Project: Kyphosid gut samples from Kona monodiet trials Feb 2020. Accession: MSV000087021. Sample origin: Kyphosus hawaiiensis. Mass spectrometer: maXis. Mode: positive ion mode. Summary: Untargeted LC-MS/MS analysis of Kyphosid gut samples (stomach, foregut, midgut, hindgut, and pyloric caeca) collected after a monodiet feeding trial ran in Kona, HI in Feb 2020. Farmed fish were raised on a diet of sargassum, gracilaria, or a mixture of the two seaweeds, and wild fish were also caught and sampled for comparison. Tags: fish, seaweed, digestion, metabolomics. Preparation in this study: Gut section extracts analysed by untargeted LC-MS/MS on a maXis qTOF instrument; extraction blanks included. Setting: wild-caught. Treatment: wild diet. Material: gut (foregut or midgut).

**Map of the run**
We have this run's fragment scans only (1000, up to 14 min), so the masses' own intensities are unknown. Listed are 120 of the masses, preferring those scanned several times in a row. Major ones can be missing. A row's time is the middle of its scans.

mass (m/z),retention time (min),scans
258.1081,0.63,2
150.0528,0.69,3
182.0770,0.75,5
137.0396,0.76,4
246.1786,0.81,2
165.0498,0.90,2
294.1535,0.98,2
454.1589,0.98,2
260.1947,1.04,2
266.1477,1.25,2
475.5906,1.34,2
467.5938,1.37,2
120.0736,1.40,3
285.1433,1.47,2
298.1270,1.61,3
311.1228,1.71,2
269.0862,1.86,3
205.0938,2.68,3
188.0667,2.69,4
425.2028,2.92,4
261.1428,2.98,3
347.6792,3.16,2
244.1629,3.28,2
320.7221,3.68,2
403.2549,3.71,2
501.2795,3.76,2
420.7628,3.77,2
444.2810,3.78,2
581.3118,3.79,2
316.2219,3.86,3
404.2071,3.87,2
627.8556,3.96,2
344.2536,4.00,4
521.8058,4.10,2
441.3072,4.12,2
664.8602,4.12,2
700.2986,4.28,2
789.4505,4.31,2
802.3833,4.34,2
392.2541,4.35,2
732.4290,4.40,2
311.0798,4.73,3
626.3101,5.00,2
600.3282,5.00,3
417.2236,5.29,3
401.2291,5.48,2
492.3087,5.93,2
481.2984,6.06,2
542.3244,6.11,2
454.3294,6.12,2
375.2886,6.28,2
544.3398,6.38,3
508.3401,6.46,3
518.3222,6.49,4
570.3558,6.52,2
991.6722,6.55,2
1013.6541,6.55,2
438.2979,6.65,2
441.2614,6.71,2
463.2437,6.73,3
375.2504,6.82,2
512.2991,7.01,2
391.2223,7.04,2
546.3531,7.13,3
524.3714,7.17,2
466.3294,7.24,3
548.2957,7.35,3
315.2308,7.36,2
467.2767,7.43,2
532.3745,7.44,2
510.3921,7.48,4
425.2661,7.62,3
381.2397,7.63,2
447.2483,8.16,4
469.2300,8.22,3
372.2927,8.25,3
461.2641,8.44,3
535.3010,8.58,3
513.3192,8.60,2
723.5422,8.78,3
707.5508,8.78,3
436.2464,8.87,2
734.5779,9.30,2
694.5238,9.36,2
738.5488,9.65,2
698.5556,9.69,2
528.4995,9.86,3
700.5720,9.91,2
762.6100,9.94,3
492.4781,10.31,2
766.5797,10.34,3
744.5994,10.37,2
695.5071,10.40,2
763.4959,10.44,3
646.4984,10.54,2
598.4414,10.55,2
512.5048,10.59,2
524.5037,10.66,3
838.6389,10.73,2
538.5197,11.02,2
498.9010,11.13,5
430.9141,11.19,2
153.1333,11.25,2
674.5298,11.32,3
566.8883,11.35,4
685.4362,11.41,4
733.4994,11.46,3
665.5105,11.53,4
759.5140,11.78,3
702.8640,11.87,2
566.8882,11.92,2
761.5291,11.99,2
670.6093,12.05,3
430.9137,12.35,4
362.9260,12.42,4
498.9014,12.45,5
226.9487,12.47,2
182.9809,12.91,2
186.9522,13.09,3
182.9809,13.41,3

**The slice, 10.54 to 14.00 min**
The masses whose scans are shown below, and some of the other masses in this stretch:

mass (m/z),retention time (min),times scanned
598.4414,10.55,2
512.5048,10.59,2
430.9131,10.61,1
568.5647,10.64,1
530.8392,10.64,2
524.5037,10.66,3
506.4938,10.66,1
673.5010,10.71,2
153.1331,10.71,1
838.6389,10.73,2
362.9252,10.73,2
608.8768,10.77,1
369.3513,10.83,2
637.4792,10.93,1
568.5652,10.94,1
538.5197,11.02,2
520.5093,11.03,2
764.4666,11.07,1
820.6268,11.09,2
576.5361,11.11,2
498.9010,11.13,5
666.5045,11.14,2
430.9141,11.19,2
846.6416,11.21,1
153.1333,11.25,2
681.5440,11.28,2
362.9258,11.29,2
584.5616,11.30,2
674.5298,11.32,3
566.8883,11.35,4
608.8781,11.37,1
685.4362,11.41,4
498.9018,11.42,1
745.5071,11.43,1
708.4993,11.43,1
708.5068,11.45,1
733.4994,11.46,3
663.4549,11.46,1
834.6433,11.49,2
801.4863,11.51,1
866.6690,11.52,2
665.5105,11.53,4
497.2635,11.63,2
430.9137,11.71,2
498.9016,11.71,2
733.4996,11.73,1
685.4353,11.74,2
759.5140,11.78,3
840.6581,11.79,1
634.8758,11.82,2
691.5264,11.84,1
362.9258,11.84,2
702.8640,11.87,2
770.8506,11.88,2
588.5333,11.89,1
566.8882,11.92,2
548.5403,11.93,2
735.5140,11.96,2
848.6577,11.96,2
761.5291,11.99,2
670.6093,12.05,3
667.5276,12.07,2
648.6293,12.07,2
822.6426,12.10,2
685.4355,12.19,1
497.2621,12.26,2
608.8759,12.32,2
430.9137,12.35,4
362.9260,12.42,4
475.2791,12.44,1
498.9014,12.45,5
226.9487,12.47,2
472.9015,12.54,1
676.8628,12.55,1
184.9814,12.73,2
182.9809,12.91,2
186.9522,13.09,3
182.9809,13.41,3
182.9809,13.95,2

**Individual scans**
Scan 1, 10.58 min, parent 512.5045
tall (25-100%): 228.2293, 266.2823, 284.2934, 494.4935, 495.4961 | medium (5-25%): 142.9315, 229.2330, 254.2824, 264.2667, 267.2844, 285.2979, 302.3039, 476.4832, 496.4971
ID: Composition C32H66NO3+; not identified further. A better scan would help confirm this.

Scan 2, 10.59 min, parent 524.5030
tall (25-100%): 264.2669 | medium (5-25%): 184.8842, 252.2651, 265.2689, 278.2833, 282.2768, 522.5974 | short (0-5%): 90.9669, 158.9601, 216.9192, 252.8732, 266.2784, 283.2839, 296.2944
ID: The fragments point to ceramide: Cer 18:1;O2/15:0, C33H65NO3, [M+H]+. Double-bond positions are not determined.
Peak assignments: m/z 278.2833 C19H36N+

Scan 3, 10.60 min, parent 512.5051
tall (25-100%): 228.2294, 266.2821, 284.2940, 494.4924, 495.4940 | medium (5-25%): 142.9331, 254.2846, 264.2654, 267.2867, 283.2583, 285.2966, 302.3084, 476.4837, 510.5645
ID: Composition C32H66NO3+; not identified further. A better scan would help confirm this.

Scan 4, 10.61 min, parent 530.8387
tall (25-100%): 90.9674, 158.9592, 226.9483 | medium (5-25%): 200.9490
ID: Likely inorganic or metal-containing ion.

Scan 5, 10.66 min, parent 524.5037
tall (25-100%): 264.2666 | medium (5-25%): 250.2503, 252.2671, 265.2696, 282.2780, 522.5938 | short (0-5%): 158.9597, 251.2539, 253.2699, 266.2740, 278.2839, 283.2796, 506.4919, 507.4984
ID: Lipid: Cer 18:1;O2/15:0 (C33H65NO3, [M+H]+).
Peak assignments: m/z 282.2780 C18H36NO+

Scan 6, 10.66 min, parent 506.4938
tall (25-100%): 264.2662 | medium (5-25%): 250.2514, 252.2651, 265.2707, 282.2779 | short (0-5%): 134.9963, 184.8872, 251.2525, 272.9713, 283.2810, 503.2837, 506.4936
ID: Elutes with scan 2, and the two masses fit one molecule, C33H65NO3, as [M+H]+ there and [M+H-H2O]+ here. That would make the ion C33H64NO2+.

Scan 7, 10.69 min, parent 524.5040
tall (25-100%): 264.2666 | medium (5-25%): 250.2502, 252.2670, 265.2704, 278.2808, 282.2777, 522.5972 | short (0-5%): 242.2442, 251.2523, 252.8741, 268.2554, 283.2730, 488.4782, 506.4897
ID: [M+H]+ of Cer 18:1;O2/15:0, C33H65NO3 (rule-based lipid annotation).
Peak assignments: m/z 282.2777 C18H36NO+

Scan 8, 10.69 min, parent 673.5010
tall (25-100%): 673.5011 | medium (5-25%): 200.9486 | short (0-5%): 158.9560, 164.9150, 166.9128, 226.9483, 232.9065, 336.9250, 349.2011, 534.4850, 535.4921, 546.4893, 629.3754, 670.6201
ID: Likely inorganic or metal-containing ion.

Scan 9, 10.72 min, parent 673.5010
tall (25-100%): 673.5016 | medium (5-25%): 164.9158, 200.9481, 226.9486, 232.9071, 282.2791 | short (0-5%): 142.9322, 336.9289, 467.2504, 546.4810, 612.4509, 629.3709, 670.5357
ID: Likely inorganic or metal-containing ion.

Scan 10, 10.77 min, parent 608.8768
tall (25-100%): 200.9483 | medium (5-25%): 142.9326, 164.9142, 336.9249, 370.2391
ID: Likely inorganic or metal-containing ion.

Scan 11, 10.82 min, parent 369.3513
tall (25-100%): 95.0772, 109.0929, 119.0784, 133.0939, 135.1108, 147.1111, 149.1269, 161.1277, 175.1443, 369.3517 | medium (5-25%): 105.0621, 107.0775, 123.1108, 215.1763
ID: Composition C27H45+; not identified further. Some main peaks are unassigned, so the spectrum may be mixed.

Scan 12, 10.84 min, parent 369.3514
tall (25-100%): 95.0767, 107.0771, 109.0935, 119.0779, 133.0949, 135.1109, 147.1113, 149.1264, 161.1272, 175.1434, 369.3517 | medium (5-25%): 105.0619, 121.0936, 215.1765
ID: Tentative composition C27H45+. Some main peaks are unassigned, so the spectrum may be mixed.

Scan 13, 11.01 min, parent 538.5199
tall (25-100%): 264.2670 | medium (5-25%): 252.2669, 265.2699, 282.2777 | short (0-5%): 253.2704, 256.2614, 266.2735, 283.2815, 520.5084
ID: Cer 18:1;O2/16:0, C34H67NO3, [M+H]+; ceramide by its class-specific fragments.
Peak assignments: m/z 282.2777 C18H36NO+

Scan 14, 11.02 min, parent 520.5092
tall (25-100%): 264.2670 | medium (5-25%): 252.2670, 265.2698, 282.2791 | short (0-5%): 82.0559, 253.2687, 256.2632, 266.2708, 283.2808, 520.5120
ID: Appears at about the same time as scan 13, and the two masses fit one molecule, C34H67NO3, as [M+H]+ there and [M+H-H2O]+ here. Fragments are those of a ceramide. Mass fits Cer 18:1;O2/16:0, C34H67NO3, as [M+H-H2O]+.
Peak assignments: m/z 520.5120 C34H66NO2+ (precursor) | m/z 282.2791 C18H36NO+

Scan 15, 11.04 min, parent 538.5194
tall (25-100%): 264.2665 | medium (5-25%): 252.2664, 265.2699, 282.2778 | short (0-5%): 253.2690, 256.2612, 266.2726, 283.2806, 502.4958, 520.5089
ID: Lipid: Cer 18:1;O2/16:0 (C34H67NO3, [M+H]+). Double-bond positions are not determined.
Peak assignments: m/z 282.2778 C18H36NO+

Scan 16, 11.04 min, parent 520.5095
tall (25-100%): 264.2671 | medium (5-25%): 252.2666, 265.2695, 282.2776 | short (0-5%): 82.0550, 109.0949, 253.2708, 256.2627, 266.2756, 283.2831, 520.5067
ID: Comes out with scan 13, and the two masses fit one molecule, C34H67NO3, as [M+H]+ there and [M+H-H2O]+ here. Level 3: Cer 18:1;O2/16:0 | C34H67NO3 | [M+H-H2O]+.
Peak assignments: m/z 520.5067 C34H66NO2+ (precursor) | m/z 264.2671 C18H34N+

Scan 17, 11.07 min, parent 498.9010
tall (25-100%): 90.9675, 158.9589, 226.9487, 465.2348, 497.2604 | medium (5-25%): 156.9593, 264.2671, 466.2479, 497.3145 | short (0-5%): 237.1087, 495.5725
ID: Likely salt cluster ion.

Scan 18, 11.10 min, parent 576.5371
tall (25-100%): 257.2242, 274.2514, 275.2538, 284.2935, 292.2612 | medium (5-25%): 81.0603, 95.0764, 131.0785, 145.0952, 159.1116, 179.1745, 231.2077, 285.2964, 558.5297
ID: Tentatively the lipid Cer 37:3;O2 (C37H69NO3, [M+H]+).

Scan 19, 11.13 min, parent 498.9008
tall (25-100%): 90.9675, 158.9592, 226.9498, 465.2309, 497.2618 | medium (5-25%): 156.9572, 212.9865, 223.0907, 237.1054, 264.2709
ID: Likely salt cluster ion.

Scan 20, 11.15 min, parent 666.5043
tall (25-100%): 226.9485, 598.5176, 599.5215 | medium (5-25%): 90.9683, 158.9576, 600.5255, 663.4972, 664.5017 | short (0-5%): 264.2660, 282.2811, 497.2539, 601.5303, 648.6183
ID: Likely inorganic or metal-containing ion.

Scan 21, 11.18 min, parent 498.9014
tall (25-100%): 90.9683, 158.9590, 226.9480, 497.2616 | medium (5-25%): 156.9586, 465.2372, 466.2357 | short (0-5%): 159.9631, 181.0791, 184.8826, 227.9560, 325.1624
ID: Likely salt cluster ion.

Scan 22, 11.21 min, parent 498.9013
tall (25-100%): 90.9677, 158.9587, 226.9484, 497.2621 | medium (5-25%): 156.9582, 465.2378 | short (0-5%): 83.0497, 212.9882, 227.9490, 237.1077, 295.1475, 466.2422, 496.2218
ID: Likely salt cluster ion.

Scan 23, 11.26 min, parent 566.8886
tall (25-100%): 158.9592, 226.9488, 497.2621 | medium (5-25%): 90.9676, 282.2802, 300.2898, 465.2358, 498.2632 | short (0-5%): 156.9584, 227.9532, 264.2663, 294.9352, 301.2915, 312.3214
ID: Likely salt cluster ion.

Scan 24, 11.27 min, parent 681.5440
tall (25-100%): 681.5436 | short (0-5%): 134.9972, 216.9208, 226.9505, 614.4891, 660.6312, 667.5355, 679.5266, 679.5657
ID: Likely inorganic or metal-containing ion.

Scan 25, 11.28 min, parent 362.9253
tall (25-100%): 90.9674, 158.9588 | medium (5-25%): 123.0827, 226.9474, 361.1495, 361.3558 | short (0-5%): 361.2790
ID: Likely salt cluster ion.

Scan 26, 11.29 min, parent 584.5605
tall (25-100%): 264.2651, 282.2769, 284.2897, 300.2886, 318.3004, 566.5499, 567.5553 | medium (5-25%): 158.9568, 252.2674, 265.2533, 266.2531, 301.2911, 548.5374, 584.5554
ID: Ion C36H74NO4+, likely [M+H]+ of C36H73NO4; structure open. A better scan would help confirm this.
Peak assignments: m/z 584.5554 C36H74NO4+ (precursor) | m/z 566.5499 C36H72NO3+ | m/z 548.5374 C36H70NO2+ | m/z 318.3004 C18H40NO3+ | m/z 300.2886 C18H38NO2+ | m/z 265.2533 C18H33O+ | m/z 252.2674 C17H34N+

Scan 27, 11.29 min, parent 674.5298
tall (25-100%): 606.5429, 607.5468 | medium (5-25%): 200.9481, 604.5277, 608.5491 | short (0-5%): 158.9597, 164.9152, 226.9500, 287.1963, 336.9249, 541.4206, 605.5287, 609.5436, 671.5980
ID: Likely inorganic or metal-containing ion.

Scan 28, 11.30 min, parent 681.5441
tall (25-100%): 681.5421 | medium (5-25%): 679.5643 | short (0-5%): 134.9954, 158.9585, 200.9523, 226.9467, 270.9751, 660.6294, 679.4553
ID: Likely inorganic or metal-containing ion.

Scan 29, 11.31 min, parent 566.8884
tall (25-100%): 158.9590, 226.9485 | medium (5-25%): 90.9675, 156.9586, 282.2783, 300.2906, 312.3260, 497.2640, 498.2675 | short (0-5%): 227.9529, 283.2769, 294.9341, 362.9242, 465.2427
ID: Likely salt cluster ion.

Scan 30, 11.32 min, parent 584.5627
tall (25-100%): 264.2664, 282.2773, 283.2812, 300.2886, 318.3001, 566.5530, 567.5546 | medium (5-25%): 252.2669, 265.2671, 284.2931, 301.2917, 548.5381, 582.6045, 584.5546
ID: Tentative composition C36H74NO4+. This spectrum alone may not be enough to confirm it.

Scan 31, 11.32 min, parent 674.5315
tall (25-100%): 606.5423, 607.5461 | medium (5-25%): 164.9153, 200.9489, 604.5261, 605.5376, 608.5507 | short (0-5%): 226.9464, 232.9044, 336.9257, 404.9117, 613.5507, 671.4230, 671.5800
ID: Likely inorganic or metal-containing ion.

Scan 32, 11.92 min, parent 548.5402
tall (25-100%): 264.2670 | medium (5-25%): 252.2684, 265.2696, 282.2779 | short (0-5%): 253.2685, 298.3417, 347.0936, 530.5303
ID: ceramide; Cer 18:1;O2/18:0; C36H71NO3; [M+H-H2O]+.
Peak assignments: m/z 282.2779 C18H36NO+ | m/z 252.2684 C17H34N+

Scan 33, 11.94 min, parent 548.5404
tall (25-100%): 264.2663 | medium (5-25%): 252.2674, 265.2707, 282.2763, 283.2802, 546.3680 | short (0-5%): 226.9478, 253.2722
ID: Cer 18:1;O2/18:0, C36H71NO3, [M+H-H2O]+; ceramide by its class-specific fragments.
Peak assignments: m/z 252.2674 C17H34N+

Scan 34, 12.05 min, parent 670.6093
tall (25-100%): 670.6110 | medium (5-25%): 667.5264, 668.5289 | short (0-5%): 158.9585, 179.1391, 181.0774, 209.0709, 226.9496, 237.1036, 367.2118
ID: Composition C42H81NNaO3+; not identified further. Another ion of the same compound would help confirm this.

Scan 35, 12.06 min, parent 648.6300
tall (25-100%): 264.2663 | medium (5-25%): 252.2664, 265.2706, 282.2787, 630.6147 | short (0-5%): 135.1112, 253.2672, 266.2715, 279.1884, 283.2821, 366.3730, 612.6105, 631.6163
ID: Lipid: Cer 18:1;O2/24:1 (C42H81NO3, [M+H]+). Double-bond positions are not determined.
Peak assignments: m/z 282.2787 C18H36NO+

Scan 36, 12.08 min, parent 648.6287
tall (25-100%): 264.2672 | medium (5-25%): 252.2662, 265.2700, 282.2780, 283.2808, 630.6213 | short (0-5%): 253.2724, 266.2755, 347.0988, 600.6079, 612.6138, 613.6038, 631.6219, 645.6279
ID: Cer 18:1;O2/24:1, C42H81NO3, [M+H]+; ceramide by its class-specific fragments.
Peak assignments: m/z 630.6213 C42H80NO2+ | m/z 282.2780 C18H36NO+ | m/z 264.2672 C18H34N+

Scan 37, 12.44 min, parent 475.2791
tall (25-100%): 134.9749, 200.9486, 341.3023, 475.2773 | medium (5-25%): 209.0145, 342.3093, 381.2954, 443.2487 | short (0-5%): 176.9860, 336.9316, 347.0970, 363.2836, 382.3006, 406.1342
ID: Composition C22H45NaO7P+; not identified further. A better scan would help confirm this.

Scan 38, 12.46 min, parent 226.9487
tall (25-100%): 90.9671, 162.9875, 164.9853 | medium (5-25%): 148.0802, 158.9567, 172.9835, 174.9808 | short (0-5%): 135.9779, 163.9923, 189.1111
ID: Likely salt cluster ion.

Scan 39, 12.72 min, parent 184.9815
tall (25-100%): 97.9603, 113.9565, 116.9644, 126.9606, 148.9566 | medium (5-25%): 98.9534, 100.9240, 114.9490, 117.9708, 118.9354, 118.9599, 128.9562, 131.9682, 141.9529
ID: Likely inorganic or metal-containing ion.

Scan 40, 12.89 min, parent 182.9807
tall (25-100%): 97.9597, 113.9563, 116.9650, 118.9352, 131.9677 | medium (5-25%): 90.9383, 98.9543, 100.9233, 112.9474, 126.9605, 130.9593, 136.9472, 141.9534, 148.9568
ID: Likely inorganic or metal-containing ion.

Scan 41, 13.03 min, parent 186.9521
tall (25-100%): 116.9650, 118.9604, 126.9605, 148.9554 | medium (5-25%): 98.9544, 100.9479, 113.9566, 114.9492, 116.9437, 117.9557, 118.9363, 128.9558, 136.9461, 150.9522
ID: Likely inorganic or metal-containing ion.

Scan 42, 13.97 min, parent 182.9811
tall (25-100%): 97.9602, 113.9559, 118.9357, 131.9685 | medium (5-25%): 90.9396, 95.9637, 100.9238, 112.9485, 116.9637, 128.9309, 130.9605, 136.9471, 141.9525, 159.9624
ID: Likely inorganic or metal-containing ion.

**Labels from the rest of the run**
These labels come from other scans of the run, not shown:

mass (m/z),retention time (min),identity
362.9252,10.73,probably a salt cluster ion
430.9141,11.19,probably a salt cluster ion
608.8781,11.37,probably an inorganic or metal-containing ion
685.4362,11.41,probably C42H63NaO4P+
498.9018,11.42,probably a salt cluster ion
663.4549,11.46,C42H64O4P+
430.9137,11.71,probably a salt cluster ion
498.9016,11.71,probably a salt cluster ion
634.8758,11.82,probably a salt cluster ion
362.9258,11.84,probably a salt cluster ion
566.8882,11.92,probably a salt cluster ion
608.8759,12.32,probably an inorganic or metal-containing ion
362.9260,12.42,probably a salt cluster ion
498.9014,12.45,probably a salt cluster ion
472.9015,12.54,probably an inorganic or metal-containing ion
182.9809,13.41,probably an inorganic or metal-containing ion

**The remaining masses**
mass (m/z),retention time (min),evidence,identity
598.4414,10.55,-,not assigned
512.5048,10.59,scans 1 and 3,probably C32H66NO3+
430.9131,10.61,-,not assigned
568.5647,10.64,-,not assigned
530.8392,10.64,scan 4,probably an inorganic or metal-containing ion
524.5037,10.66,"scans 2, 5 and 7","Cer 18:1;O2/15:0, C33H65NO3 [M+H]+"
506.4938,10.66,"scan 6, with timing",probably [M+H-H2O]+ of the molecule that gives 524.5037 (Cer 18:1;O2/15:0)
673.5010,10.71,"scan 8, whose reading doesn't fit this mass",not assigned
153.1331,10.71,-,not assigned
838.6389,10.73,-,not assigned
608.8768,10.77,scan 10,probably an inorganic or metal-containing ion
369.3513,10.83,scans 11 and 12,probably C27H45+ (the spectrum may be mixed)
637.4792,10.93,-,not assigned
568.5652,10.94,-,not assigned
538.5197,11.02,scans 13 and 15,"Cer 18:1;O2/16:0, C34H67NO3 [M+H]+"
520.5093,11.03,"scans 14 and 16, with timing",probably [M+H-H2O]+ of the molecule that gives 538.5197 (Cer 18:1;O2/16:0)
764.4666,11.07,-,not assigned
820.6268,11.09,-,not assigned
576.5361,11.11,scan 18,"tentatively Cer 37:3;O2, C37H69NO3 [M+H]+"
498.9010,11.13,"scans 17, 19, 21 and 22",probably a salt cluster ion
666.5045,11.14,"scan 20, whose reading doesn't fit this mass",not assigned
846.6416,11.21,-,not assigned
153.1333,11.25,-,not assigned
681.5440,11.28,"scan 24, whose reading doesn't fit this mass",not assigned
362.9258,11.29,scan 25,probably a salt cluster ion
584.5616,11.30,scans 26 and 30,probably C36H73NO4 [M+H]+
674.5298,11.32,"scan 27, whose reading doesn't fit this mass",not assigned
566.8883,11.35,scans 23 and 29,probably a salt cluster ion
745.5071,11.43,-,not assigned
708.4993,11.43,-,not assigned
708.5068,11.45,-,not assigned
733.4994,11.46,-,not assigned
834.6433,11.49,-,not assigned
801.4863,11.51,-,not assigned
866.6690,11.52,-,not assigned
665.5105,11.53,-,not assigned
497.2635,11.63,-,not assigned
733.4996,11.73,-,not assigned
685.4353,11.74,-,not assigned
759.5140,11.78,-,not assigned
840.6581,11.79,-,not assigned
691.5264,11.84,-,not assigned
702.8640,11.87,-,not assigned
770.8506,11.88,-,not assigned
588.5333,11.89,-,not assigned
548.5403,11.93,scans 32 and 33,"Cer 18:1;O2/18:0, C36H71NO3 [M+H-H2O]+"
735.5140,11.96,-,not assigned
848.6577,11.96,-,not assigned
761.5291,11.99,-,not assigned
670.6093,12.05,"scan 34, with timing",probably [M+Na]+ of the molecule that gives 648.6293 (Cer 18:1;O2/24:1)
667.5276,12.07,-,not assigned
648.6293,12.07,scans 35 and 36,"Cer 18:1;O2/24:1, C42H81NO3 [M+H]+"
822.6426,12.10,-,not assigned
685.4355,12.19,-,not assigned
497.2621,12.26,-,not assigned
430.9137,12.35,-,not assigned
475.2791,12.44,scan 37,probably C22H45NaO7P+
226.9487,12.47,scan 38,probably a salt cluster ion
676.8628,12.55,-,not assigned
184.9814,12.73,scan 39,probably an inorganic or metal-containing ion
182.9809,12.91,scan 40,probably an inorganic or metal-containing ion
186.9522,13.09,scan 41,probably an inorganic or metal-containing ion
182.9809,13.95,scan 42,probably an inorganic or metal-containing ion

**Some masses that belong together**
- At 10.66 min, 2 masses probably come from one molecule, Cer 18:1;O2/15:0 (C33H65NO3): 524.5037 [M+H]+ and 506.4938 [M+H-H2O]+.
- At 11.02 min, 2 masses probably come from one molecule, Cer 18:1;O2/16:0 (C34H67NO3): 538.5197 [M+H]+ and 520.5093 [M+H-H2O]+.
- At 12.07 min, 2 masses probably come from one molecule, Cer 18:1;O2/24:1 (C42H81NO3): 648.6293 [M+H]+ and 670.6093 [M+Na]+.